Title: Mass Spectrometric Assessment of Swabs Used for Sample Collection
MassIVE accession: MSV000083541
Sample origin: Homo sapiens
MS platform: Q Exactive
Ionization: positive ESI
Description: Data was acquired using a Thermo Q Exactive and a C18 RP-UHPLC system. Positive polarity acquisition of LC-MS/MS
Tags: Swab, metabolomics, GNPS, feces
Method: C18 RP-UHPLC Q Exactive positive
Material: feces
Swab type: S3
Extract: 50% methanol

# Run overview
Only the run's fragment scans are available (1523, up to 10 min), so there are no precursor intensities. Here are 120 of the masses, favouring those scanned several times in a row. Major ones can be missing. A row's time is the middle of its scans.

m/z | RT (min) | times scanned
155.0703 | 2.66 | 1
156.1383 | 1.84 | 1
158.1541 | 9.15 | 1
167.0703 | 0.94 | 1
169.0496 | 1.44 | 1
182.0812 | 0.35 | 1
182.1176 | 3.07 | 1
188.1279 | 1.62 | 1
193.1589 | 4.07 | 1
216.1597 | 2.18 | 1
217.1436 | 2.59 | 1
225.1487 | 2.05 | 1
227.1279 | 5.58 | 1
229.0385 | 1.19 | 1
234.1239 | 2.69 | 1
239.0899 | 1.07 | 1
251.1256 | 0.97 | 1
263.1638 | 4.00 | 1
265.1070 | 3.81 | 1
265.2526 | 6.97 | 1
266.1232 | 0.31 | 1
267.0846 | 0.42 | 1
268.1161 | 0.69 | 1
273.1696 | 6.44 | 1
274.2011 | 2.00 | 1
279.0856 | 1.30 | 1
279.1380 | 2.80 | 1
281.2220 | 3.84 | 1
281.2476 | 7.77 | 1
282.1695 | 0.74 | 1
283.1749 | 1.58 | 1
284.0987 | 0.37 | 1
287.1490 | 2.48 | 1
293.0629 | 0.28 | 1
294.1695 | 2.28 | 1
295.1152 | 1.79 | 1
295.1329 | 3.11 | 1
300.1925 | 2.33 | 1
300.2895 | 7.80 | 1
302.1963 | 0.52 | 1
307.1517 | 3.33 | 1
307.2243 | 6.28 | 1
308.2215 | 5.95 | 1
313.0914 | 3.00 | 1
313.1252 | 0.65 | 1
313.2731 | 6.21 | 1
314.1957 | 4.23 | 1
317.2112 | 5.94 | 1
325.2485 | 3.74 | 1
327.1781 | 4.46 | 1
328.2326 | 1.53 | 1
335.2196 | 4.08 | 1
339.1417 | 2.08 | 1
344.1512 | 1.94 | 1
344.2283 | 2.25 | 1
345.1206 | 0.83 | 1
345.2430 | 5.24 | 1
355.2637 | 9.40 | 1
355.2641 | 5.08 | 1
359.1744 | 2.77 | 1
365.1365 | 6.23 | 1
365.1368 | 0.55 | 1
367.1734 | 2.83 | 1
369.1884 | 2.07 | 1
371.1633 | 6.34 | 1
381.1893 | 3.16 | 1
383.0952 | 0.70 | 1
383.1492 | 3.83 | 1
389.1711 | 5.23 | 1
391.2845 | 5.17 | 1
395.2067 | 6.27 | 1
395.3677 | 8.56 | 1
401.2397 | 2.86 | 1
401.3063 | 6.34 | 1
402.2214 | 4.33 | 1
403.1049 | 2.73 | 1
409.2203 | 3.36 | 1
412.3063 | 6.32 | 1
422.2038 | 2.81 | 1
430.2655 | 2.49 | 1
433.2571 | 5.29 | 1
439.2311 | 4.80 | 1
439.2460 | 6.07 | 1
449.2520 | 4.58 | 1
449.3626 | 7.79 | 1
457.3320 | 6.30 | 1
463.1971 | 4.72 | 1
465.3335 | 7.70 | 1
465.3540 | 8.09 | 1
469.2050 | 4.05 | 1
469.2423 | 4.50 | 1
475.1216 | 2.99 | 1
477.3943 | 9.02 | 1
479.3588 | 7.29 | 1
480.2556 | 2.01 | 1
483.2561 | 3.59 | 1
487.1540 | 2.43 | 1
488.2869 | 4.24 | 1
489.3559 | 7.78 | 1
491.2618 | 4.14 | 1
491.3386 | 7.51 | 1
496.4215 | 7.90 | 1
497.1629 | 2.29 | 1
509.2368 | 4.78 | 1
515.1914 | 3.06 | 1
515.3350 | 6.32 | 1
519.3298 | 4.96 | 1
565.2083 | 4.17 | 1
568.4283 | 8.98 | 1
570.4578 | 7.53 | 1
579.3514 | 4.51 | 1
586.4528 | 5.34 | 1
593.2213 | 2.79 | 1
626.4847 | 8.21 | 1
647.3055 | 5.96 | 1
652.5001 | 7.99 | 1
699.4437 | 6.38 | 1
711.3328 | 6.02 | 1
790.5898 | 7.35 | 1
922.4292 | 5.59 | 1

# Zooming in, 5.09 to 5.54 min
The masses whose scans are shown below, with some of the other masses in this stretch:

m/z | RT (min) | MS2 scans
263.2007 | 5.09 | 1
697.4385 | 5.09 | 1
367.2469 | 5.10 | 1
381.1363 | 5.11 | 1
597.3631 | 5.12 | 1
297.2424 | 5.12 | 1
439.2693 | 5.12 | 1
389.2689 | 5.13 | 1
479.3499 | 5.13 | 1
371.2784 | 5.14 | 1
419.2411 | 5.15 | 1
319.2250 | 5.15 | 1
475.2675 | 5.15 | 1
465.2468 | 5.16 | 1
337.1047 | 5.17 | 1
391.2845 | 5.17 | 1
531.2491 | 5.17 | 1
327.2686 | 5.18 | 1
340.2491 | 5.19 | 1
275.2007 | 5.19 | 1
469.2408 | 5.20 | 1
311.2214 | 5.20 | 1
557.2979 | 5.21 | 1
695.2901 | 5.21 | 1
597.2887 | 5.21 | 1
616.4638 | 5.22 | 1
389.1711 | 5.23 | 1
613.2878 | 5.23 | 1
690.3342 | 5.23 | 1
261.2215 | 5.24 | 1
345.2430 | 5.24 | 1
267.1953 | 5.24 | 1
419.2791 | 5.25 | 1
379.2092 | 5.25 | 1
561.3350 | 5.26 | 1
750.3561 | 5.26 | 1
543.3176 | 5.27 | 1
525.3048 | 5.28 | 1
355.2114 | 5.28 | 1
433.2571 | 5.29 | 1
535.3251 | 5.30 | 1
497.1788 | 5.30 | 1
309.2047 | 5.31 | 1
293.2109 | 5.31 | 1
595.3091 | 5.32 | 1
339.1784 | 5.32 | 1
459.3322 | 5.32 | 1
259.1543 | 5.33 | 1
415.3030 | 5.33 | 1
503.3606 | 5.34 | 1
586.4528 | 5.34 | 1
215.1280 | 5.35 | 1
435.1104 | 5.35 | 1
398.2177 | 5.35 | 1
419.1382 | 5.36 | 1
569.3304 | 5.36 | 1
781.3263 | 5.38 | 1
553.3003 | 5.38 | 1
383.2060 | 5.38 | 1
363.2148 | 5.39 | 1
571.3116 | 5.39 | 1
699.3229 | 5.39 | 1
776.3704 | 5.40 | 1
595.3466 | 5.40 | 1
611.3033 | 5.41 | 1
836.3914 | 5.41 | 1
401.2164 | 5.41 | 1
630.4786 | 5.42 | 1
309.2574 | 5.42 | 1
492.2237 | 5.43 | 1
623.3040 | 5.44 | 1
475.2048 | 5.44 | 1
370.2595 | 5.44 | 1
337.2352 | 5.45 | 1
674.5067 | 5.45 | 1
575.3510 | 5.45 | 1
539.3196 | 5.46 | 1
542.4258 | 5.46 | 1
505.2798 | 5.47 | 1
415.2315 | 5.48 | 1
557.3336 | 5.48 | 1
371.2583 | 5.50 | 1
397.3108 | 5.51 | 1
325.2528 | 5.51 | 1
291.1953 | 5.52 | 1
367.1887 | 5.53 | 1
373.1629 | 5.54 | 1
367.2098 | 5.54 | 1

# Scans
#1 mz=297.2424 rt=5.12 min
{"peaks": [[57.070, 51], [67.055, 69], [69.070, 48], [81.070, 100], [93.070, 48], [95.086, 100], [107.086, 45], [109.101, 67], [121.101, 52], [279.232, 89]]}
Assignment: A weak lead: FA 18:1;O2, C18H34O4, [M+H-H2O]+.
Annotated peaks:
  57.070 = C4H9+
  67.055 = C5H7+
  69.070 = C5H9+
  81.070 = C6H9+
  93.070 = C7H9+
  95.086 = C7H11+
  107.086 = C8H11+
  109.101 = C8H13+
  121.101 = C9H13+
  279.232 = C18H31O2+

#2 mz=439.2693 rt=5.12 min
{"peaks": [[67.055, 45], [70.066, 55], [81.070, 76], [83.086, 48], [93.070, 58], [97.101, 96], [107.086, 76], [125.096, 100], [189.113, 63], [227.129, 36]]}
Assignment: Small ions: 125.096 C8H13O+, 107.086 C8H11+, 97.101 C7H13+, 93.070 C7H9+, 83.086 C6H11+, 81.070 C6H9+, 70.066 C4H8N+, 67.055 C5H7+. Commonly read as 70.066 (proline immonium), though other structures fit.

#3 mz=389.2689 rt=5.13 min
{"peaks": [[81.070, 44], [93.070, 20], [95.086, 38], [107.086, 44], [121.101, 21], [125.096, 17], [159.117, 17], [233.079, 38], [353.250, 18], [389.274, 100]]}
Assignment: Small ions: 159.117 C12H15+, 125.096 C8H13O+, 121.101 C9H13+, 107.086 C8H11+, 95.086 C7H11+, 93.070 C7H9+, 81.070 C6H9+.

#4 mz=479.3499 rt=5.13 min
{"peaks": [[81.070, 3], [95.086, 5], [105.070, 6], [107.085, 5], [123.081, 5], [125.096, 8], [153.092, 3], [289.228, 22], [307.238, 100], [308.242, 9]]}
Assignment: Small ions: 125.096 C8H13O+, 123.081 C8H11O+, 105.070 C8H9+, 95.086 C7H11+. Tentative formulas, best first: C27H47N2O5+, score 0.14.

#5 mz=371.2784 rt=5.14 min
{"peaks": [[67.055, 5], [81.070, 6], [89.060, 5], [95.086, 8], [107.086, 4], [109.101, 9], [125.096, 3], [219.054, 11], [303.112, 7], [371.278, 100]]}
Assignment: Tentative composition C21H39O5+. A better scan would help confirm this.
Annotated peaks:
  67.055 = C5H7+
  81.070 = C6H9+
  95.086 = C7H11+
  107.086 = C8H11+
  109.101 = C8H13+
  125.096 = C8H13O+
  371.278 = C21H39O5+ (precursor)

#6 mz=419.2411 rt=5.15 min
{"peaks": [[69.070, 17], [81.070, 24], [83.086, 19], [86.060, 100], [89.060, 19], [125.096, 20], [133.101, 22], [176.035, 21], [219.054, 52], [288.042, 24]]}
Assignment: Small ions: 133.101 C10H13+, 125.096 C8H13O+, 89.060 C4H9O2+, 86.060 C4H8NO+, 83.086 C6H11+, 81.070 C6H9+, 69.070 C5H9+. Commonly read as 89.060 (polyethylene glycol unit), though other structures fit.

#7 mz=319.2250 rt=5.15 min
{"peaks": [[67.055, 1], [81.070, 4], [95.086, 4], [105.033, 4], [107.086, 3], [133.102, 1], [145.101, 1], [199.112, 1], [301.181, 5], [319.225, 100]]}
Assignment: Composition C18H32NaO3+; not identified further. This ion alone may not settle the call.
Annotated peaks:
  67.055 = C5H7+
  81.070 = C6H9+
  95.086 = C7H11+
  105.033 = C7H5O+
  107.086 = C8H11+
  133.102 = C10H13+
  145.101 = C11H13+
  319.225 = C18H32NaO3+ (precursor)

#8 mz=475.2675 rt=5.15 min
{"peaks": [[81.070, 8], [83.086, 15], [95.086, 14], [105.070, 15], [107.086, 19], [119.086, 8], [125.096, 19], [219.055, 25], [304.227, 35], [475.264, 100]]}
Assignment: Small ions: 125.096 C8H13O+, 119.086 C9H11+, 107.086 C8H11+, 105.070 C8H9+, 95.086 C7H11+, 83.086 C6H11+, 81.070 C6H9+.

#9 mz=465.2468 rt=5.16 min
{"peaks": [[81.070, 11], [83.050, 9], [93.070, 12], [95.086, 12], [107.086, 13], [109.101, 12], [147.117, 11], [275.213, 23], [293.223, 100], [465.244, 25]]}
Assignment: Tentative composition C23H38NaO8+. This ion alone may not settle the call.

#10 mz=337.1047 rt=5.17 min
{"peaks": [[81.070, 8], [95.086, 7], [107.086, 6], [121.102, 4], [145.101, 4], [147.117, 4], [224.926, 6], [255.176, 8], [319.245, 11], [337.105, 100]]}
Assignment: Likely formula C18H18O5 ([M+Na]+, ion C18H18NaO5+). A better scan would help confirm this.
Annotated peaks:
  81.070 = C6H9+
  95.086 = C7H11+
  107.086 = C8H11+
  121.102 = C9H13+
  145.101 = C11H13+
  147.117 = C11H15+
  337.105 = C18H18NaO5+ (precursor)

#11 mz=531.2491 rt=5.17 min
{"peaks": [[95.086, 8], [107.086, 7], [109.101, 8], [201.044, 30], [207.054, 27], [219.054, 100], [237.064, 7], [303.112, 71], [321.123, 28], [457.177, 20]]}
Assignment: Small ions: 109.101 C8H13+, 107.086 C8H11+, 95.086 C7H11+.

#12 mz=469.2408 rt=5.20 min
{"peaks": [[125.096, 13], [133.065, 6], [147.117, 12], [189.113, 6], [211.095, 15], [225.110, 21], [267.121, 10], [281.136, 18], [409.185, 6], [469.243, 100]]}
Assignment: Tentative composition C22H38NaO9+.
Annotated peaks:
  125.096 = C8H13O+
  133.065 = C9H9O+
  147.117 = C11H15+
  189.113 = C9H17O4+
  211.095 = C9H16NaO4+
  225.110 = C10H18NaO4+
  267.121 = C12H20NaO5+
  281.136 = C13H22NaO5+
  409.185 = C19H30NaO8+
  469.243 = C22H38NaO9+ (precursor)

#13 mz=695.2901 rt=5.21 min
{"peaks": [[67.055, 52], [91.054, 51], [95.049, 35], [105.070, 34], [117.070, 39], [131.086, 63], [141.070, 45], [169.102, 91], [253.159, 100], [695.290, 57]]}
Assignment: Likely formula C32H48O15 ([M+Na]+, ion C32H48NaO15+). This ion alone may not settle the call.
Annotated peaks:
  67.055 = C5H7+
  91.054 = C7H7+
  95.049 = C6H7O+
  105.070 = C8H9+
  117.070 = C9H9+
  131.086 = C10H11+
  141.070 = C11H9+
  169.102 = C13H13+
  253.159 = C18H21O+
  695.290 = C32H48NaO15+ (precursor)

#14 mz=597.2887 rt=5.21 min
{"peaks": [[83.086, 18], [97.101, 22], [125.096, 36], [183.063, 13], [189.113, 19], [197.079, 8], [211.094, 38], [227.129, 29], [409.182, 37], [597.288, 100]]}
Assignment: Small ions: 125.096 C8H13O+, 97.101 C7H13+, 83.086 C6H11+.

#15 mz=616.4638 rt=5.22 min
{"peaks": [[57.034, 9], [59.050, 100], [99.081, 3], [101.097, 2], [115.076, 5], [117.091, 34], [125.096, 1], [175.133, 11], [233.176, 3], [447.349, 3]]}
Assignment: Likely PPG (10), CC(O)COC(C)COC(C)COC(C)COC(C)COC(C)COC(C)COC(C)COC(C)COC(C)CO (C30H62O11, [M+NH4]+). Likely class: Organooxygen compounds.
Ranked candidates for C30H62O11 [M+NH4]+:
  PPG (10), CC(O)COC(C)COC(C)COC(C)COC(C)COC(C)COC(C)COC(C)COC(C)COC(C)CO: 0.81
  CC(O)COC(C)COC(C)COC(C)COC(C)COCC(C)OCC(C)OCC(C)OCC(C)OCC(C)O: 0.06
  not listed: 0.13
Annotated peaks:
  57.034 = C3H5O+
  59.050 = C3H7O+
  115.076 = C6H11O2+
  117.091 = C6H13O2+
  175.133 = C9H19O3+

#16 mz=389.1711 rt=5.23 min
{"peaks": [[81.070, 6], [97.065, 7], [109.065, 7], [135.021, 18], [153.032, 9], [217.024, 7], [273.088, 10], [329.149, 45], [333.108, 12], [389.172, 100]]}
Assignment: Likely formula C16H31O7P ([M+Na]+, ion C16H31NaO7P+). A better scan would help confirm this.
Annotated peaks:
  81.070 = C6H9+
  97.065 = C6H9O+
  109.065 = C7H9O+
  217.024 = C6H11NaO5P+
  273.088 = C10H19NaO5P+
  329.149 = C14H27NaO5P+
  333.108 = C12H23NaO7P+
  389.172 = C16H31NaO7P+ (precursor)

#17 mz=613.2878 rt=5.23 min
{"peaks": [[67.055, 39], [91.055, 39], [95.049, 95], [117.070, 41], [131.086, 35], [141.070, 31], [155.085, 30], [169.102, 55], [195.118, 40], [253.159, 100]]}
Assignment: Small ions: 169.102 C13H13+, 155.085 C12H11+, 141.070 C11H9+, 131.086 C10H11+, 117.070 C9H9+, 95.049 C6H7O+, 91.055 C7H7+, 67.055 C5H7+. Commonly read as 91.055 (benzyl or tropylium), though other structures fit. Tentative formulas, best first: C30H45O13+, score 0.22. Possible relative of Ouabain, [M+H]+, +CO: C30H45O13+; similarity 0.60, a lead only.

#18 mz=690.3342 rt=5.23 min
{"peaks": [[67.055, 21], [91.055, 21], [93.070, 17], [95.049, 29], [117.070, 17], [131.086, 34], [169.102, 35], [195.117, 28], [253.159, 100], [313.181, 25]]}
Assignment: Comes out with scan 13, and the two masses fit one molecule, C32H48O15, as [M+Na]+ there and [M+NH4]+ here. The ion is then C32H52NO15+.
Annotated peaks:
  67.055 = C5H7+
  91.055 = C7H7+
  93.070 = C7H9+
  95.049 = C6H7O+
  117.070 = C9H9+
  131.086 = C10H11+
  169.102 = C13H13+
  195.117 = C15H15+
  253.159 = C18H21O+
  313.181 = C20H25O3+

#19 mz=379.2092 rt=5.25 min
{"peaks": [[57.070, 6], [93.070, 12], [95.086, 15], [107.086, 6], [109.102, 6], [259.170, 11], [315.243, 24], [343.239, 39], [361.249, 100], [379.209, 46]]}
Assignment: Tentative composition C19H32NaO6+. This ion alone may not settle the call.

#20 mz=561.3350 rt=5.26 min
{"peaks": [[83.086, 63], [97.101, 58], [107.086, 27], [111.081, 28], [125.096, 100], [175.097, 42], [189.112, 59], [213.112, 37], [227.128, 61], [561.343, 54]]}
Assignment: Small ions: 125.096 C8H13O+, 111.081 C7H11O+, 107.086 C8H11+, 97.101 C7H13+, 83.086 C6H11+.

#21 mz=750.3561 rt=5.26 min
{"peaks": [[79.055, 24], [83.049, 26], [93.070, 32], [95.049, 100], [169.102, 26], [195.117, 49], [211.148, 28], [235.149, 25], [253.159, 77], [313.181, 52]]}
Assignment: Likely formula C34H52O17 ([M+NH4]+, ion C34H56NO17+).
Annotated peaks:
  79.055 = C6H7+
  83.049 = C5H7O+
  93.070 = C7H9+
  95.049 = C6H7O+
  169.102 = C13H13+
  195.117 = C15H15+
  211.148 = C16H19+
  235.149 = C18H19+
  253.159 = C18H21O+
  313.181 = C20H25O3+

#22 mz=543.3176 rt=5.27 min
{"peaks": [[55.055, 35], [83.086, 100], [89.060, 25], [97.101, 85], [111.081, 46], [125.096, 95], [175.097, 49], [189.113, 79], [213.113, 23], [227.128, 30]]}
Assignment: Tentative composition C28H47O10+. This ion alone may not settle the call.
Annotated peaks:
  55.055 = C4H7+
  83.086 = C6H11+
  89.060 = C4H9O2+
  97.101 = C7H13+
  111.081 = C7H11O+
  125.096 = C8H13O+
  175.097 = C8H15O4+
  189.113 = C9H17O4+
  213.113 = C11H17O4+
  227.128 = C12H19O4+

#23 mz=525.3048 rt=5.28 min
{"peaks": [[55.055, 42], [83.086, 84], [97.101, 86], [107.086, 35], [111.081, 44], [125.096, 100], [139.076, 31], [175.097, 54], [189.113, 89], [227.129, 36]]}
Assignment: Tentative formulas, best first: C28H45O9+, score 0.50. Assuming C28H45O9+: fragments: 227.129 C12H19O4+, 189.113 C9H17O4+, 175.097 C8H15O4+, 139.076 C8H11O2+, 125.096 C8H13O+, 111.081 C7H11O+, 107.086 C8H11+, 97.101 C7H13+, 83.086 C6H11+, 55.055 C4H7+.

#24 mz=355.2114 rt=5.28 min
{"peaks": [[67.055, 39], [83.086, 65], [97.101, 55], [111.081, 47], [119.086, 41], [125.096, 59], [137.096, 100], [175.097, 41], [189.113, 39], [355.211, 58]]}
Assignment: Tentative composition C19H31O6+.
Annotated peaks:
  67.055 = C5H7+
  83.086 = C6H11+
  97.101 = C7H13+
  111.081 = C7H11O+
  119.086 = C9H11+
  125.096 = C8H13O+
  137.096 = C9H13O+
  175.097 = C8H15O4+
  189.113 = C9H17O4+
  355.211 = C19H31O6+ (precursor)

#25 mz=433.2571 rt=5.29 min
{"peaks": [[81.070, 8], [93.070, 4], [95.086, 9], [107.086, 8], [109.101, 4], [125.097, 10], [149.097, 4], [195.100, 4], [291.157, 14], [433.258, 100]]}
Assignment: Small ions: 149.097 C10H13O+, 125.097 C8H13O+, 109.101 C8H13+, 107.086 C8H11+, 95.086 C7H11+, 93.070 C7H9+, 81.070 C6H9+.

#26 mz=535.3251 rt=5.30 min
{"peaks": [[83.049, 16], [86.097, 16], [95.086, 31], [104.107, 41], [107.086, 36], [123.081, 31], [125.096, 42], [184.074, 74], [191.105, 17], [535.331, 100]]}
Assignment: Small ions: 125.096 C8H13O+, 123.081 C8H11O+, 107.086 C8H11+, 104.107 C5H14NO+, 95.086 C7H11+, 86.097 C5H12N+, 83.049 C5H7O+. Commonly read as 104.107 (choline), though other structures fit.

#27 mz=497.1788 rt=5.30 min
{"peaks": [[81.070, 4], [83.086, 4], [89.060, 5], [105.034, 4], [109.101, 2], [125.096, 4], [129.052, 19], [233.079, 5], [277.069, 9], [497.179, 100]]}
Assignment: Tentative composition C25H30NaO9+. A better scan would help confirm this.
Annotated peaks:
  81.070 = C6H9+
  83.086 = C6H11+
  89.060 = C4H9O2+
  105.034 = C7H5O+
  109.101 = C8H13+
  125.096 = C8H13O+
  129.052 = C4H10NaO3+
  233.079 = C11H14NaO4+
  277.069 = C12H14NaO6+
  497.179 = C25H30NaO9+ (precursor)

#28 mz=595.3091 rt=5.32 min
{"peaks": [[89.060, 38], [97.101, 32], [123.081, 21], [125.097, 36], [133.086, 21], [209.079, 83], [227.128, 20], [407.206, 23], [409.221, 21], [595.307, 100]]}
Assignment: Small ions: 133.086 C6H13O3+, 125.097 C8H13O+, 123.081 C8H11O+, 97.101 C7H13+, 89.060 C4H9O2+. Commonly read as 133.086 (polyethylene glycol unit), 89.060 (polyethylene glycol unit), though other structures fit. Tentative formulas, best first: C29H48NaO11+, score 0.20.

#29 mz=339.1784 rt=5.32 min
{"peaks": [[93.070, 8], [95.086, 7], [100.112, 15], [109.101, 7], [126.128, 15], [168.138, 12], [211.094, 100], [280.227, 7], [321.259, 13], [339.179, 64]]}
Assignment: Tentative composition C16H28NaO6+. This ion alone may not settle the call.
Annotated peaks:
  93.070 = C7H9+
  95.086 = C7H11+
  109.101 = C8H13+
  211.094 = C9H16NaO4+
  339.179 = C16H28NaO6+ (precursor)

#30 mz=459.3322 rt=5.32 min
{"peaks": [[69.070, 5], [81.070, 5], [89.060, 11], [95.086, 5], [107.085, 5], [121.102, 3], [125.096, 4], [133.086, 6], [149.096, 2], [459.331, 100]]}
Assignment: Tentative formulas, best first: C25H47O7+, score 0.84. The first would be C25H46O7 as [M+H]+. Assuming C25H47O7+: fragments: 149.096 C10H13O+, 125.096 C8H13O+, 121.102 C9H13+, 107.085 C8H11+, 95.086 C7H11+, 81.070 C6H9+, 69.070 C5H9+.

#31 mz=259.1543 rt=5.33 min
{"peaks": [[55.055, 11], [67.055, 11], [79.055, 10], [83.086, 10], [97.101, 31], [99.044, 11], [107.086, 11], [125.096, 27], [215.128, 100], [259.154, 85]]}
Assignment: Tentatively 1,4,7-trioxacyclohexadecane-8,16-dione, O=C1CCCCCCCC(=O)OCCOCCO1 or a related isomer (C13H22O5, [M+H]+).
Ranked candidates:
  1,4,7-trioxacyclohexadecane-8,16-dione, O=C1CCCCCCCC(=O)OCCOCCO1 as [M+H]+: 0.33
  9-[2-(2-hydroxyethoxy)ethoxy]-9-oxononanoic acid, O=C(O)CCCCCCCC(=O)OCCOCCO as [M+H-H2O]+: 0.05
  bis(2-hydroxyethyl) nonanedioate, O=C(CCCCCCCC(=O)OCCO)OCCO as [M+H-H2O]+: 0.04
  not listed: 0.58
Annotated peaks:
  55.055 = C4H7+
  67.055 = C5H7+
  79.055 = C6H7+
  83.086 = C6H11+
  97.101 = C7H13+
  99.044 = C5H7O2+
  107.086 = C8H11+
  125.096 = C8H13O+
  215.128 = C11H19O4+
  259.154 = C13H23O5+ (precursor)

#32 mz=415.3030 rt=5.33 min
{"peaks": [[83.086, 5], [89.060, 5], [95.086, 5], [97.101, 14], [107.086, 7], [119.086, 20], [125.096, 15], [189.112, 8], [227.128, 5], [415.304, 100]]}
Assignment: Small ions: 125.096 C8H13O+, 119.086 C9H11+, 107.086 C8H11+, 97.101 C7H13+, 95.086 C7H11+, 89.060 C4H9O2+, 83.086 C6H11+. Commonly read as 89.060 (polyethylene glycol unit), though other structures fit.

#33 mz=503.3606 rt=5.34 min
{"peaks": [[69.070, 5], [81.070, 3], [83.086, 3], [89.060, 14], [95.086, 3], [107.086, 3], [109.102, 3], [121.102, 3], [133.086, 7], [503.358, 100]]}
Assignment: Small ions: 133.086 C6H13O3+, 121.102 C9H13+, 109.102 C8H13+, 107.086 C8H11+, 95.086 C7H11+, 89.060 C4H9O2+, 83.086 C6H11+, 81.070 C6H9+, 69.070 C5H9+. Commonly read as 133.086 (polyethylene glycol unit), 89.060 (polyethylene glycol unit), though other structures fit.

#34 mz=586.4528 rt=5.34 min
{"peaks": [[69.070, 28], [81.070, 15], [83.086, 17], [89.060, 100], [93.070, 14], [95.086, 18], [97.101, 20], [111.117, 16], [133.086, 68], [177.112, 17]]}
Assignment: Likely formula C29H60O10 ([M+NH4]+, ion C29H64NO10+).
Ranked candidates for C29H60O10 [M+NH4]+:
  CCCCCCCCCCCC(O)COCCOCCOCCOCCOCCOCCOCCOCCO (in silico): 0.11
  CCCCCCCCCCCOCCOCCOCCOCCOCCOCCOCCOCCOCCO: 0.05
  not listed: 0.84
Annotated peaks:
  69.070 = C5H9+
  81.070 = C6H9+
  83.086 = C6H11+
  89.060 = C4H9O2+
  93.070 = C7H9+
  95.086 = C7H11+
  97.101 = C7H13+
  111.117 = C8H15+
  133.086 = C6H13O3+
  177.112 = C8H17O4+

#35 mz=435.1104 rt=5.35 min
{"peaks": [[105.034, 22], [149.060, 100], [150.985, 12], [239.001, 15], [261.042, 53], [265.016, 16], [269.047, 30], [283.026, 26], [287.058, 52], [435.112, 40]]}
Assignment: Tentatively cyflufenamid, O=C(Cc1ccccc1)NC(=NOCC1CC1)c1c(C(F)(F)F)ccc(F)c1F or a related isomer (C20H17F5N2O2, [M+Na]+). A better scan would help confirm this.
Ranked candidates for C20H17F5N2O2 [M+Na]+:
  cyflufenamid, O=C(Cc1ccccc1)NC(=NOCC1CC1)c1c(C(F)(F)F)ccc(F)c1F: 0.32
  not listed: 0.68
Annotated peaks:
  105.034 = C7H5O+
  149.060 = C9H9O2+
  261.042 = C9H7F5N2Na+
  283.026 = C11H5F5N2Na+
  287.058 = C11H9F5N2Na+
  435.112 = C20H17F5N2NaO2+ (precursor)

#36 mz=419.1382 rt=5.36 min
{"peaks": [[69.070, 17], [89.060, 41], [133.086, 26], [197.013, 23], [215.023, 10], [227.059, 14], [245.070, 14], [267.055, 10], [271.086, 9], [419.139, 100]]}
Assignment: Tentative formulas, best first: C19H23N4O5S+, score 0.58; C18H29O7P2+, score 0.21. The first would be C19H22N4O5S as [M+H]+. Assuming C19H23N4O5S+: peaks explained: 271.086 C10H15N4O3S+, 245.070 C8H13N4O3S+, 227.059 C8H11N4O2S+, 197.013 C6H5N4O2S+, 69.070 C5H9+.

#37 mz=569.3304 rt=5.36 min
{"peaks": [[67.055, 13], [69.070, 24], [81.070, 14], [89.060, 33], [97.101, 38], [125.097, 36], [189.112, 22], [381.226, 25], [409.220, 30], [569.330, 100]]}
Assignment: Small ions: 125.097 C8H13O+, 97.101 C7H13+, 89.060 C4H9O2+, 81.070 C6H9+, 69.070 C5H9+, 67.055 C5H7+. Commonly read as 89.060 (polyethylene glycol unit), though other structures fit.

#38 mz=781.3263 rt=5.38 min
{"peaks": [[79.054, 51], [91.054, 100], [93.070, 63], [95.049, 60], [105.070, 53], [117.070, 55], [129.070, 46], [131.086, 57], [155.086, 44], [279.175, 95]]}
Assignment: Likely formula C36H54O17 ([M+Na]+, ion C36H54NaO17+). This ion alone may not settle the call.
Annotated peaks:
  79.054 = C6H7+
  91.054 = C7H7+
  93.070 = C7H9+
  95.049 = C6H7O+
  105.070 = C8H9+
  117.070 = C9H9+
  129.070 = C10H9+
  131.086 = C10H11+
  155.086 = C12H11+
  279.175 = C20H23O+

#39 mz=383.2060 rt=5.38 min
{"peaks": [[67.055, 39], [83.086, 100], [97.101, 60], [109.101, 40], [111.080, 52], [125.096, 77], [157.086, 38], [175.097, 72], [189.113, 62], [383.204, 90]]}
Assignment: Tentative formulas, best first: C20H31O7+, score 0.81. Assuming C20H31O7+: fragment formulas: 189.113 C9H17O4+, 175.097 C8H15O4+, 157.086 C8H13O3+, 125.096 C8H13O+, 111.080 C7H11O+, 109.101 C8H13+, 97.101 C7H13+, 83.086 C6H11+, 67.055 C5H7+.

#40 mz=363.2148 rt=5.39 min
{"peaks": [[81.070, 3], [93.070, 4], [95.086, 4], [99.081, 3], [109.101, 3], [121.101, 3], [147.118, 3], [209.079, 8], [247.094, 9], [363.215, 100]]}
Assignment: Tentative composition C21H31O5+. This ion alone may not settle the call.
Annotated peaks:
  81.070 = C6H9+
  93.070 = C7H9+
  95.086 = C7H11+
  99.081 = C6H11O+
  109.101 = C8H13+
  121.101 = C9H13+
  147.118 = C11H15+
  363.215 = C21H31O5+ (precursor)

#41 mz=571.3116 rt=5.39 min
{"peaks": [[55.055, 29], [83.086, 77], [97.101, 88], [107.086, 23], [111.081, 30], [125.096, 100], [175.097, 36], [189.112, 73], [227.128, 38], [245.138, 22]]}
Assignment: Likely formula C29H46O11 ([M+H]+, ion C29H47O11+).
Annotated peaks:
  55.055 = C4H7+
  83.086 = C6H11+
  97.101 = C7H13+
  107.086 = C8H11+
  111.081 = C7H11O+
  125.096 = C8H13O+
  175.097 = C8H15O4+
  189.112 = C9H17O4+
  227.128 = C12H19O4+
  245.138 = C12H21O5+

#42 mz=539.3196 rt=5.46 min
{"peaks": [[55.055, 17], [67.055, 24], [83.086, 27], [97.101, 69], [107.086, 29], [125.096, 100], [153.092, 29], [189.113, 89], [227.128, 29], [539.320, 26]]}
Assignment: Tentative composition C29H47O9+. This ion alone may not settle the call.
Annotated peaks:
  55.055 = C4H7+
  67.055 = C5H7+
  83.086 = C6H11+
  97.101 = C7H13+
  107.086 = C8H11+
  125.096 = C8H13O+
  153.092 = C9H13O2+
  189.113 = C9H17O4+
  227.128 = C12H19O4+
  539.320 = C29H47O9+ (precursor)

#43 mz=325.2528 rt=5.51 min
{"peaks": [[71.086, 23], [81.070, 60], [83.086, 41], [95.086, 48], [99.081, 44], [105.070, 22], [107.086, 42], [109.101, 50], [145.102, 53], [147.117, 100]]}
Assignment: Tentative composition C23H33O+.
Annotated peaks:
  71.086 = C5H11+
  81.070 = C6H9+
  83.086 = C6H11+
  95.086 = C7H11+
  99.081 = C6H11O+
  105.070 = C8H9+
  107.086 = C8H11+
  109.101 = C8H13+
  145.102 = C11H13+
  147.117 = C11H15+

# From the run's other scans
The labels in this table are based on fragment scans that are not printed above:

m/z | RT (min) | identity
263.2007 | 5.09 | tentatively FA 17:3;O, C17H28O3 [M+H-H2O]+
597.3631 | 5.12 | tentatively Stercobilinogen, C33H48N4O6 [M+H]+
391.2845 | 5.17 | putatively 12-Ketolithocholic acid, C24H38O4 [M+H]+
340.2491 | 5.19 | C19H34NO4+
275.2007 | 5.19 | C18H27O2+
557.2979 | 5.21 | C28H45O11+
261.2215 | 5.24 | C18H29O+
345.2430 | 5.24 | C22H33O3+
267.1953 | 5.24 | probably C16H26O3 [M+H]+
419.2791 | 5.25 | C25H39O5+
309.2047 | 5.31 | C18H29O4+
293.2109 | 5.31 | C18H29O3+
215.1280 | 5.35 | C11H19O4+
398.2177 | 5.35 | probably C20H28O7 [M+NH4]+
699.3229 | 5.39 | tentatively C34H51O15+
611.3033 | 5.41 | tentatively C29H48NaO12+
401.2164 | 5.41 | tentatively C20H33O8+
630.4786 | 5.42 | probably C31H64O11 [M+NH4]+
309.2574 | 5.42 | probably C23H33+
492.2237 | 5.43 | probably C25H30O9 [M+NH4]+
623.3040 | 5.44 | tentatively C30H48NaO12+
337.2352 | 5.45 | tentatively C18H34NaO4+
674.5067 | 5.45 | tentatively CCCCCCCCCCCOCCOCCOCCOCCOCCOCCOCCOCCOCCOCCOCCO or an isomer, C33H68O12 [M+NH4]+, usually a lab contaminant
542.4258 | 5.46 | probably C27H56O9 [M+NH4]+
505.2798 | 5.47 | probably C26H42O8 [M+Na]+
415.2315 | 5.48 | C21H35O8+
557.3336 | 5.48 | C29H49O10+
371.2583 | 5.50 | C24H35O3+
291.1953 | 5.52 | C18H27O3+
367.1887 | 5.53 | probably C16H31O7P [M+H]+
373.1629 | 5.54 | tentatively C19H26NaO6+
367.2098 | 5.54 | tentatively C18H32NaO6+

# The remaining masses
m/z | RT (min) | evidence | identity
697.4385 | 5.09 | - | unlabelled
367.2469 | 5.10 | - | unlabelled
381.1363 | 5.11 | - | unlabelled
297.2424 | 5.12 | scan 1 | tentatively FA 18:1;O2, C18H34O4 [M+H-H2O]+
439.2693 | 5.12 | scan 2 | unlabelled
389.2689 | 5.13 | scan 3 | unlabelled
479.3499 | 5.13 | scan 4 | unlabelled
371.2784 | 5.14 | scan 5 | tentatively C21H39O5+
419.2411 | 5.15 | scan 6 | unlabelled
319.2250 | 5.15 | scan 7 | probably C18H32NaO3+
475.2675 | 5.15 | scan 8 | unlabelled
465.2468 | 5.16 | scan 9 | tentatively C23H38NaO8+
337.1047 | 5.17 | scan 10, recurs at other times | probably C18H18O5 [M+Na]+ (perhaps background, or a peak's tail)
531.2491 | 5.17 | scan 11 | unlabelled
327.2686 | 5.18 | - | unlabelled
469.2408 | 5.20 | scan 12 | tentatively C22H38NaO9+
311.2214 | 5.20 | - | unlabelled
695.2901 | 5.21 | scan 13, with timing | probably [M+Na]+ of the molecule that gives 690.3342 (C32H48O15)
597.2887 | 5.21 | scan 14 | unlabelled
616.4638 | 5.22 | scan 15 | likely PPG (10), C30H62O11 [M+NH4]+, usually a lab contaminant
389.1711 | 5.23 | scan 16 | probably C16H31O7P [M+Na]+
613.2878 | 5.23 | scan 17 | unlabelled
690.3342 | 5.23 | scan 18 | probably C32H48O15 [M+NH4]+
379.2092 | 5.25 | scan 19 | tentatively C19H32NaO6+
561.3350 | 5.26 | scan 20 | unlabelled
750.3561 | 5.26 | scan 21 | probably C34H52O17 [M+NH4]+
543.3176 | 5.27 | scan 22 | tentatively C28H47O10+
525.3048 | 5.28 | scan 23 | unlabelled
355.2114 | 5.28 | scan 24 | tentatively C19H31O6+
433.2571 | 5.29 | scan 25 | unlabelled
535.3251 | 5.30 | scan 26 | unlabelled
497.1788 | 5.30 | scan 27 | tentatively C25H30NaO9+
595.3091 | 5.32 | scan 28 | unlabelled
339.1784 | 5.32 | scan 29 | tentatively C16H28NaO6+
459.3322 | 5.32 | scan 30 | unlabelled
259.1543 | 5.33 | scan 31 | tentatively 1,4,7-trioxacyclohexadecane-8,16-dione or an isomer, C13H22O5 [M+H]+, usually a lab contaminant
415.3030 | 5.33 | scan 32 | unlabelled
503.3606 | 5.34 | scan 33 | unlabelled
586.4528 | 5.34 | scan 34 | probably C29H60O10 [M+NH4]+
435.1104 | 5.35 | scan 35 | tentatively cyflufenamid or an isomer, C20H17F5N2O2 [M+Na]+
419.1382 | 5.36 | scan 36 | unlabelled
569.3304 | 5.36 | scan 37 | unlabelled
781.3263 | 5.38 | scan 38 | probably C36H54O17 [M+Na]+
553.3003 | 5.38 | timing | probably [M+H-H2O]+ of the molecule that gives 571.3116 (C29H46O11)
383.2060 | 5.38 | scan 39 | unlabelled
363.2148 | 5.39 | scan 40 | tentatively C21H31O5+
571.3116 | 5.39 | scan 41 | probably C29H46O11 [M+H]+
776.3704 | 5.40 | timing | probably [M+NH4]+ of the molecule that gives 781.3263 (C36H54O17)
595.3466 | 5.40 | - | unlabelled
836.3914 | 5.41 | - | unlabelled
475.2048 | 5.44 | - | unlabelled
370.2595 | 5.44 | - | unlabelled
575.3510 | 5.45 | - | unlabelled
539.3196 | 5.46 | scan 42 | tentatively C29H47O9+
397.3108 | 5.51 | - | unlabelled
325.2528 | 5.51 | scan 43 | tentatively C23H33O+

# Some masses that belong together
- At 5.23 min, 2 masses probably come from one molecule, C32H48O15: 690.3342 [M+NH4]+ and 695.2901 [M+Na]+.
- At 5.38 min, 2 masses probably come from one molecule, C36H54O17: 781.3263 [M+Na]+ and 776.3704 [M+NH4]+.
- At 5.39 min, 2 masses probably come from one molecule, C29H46O11: 571.3116 [M+H]+ and 553.3003 [M+H-H2O]+.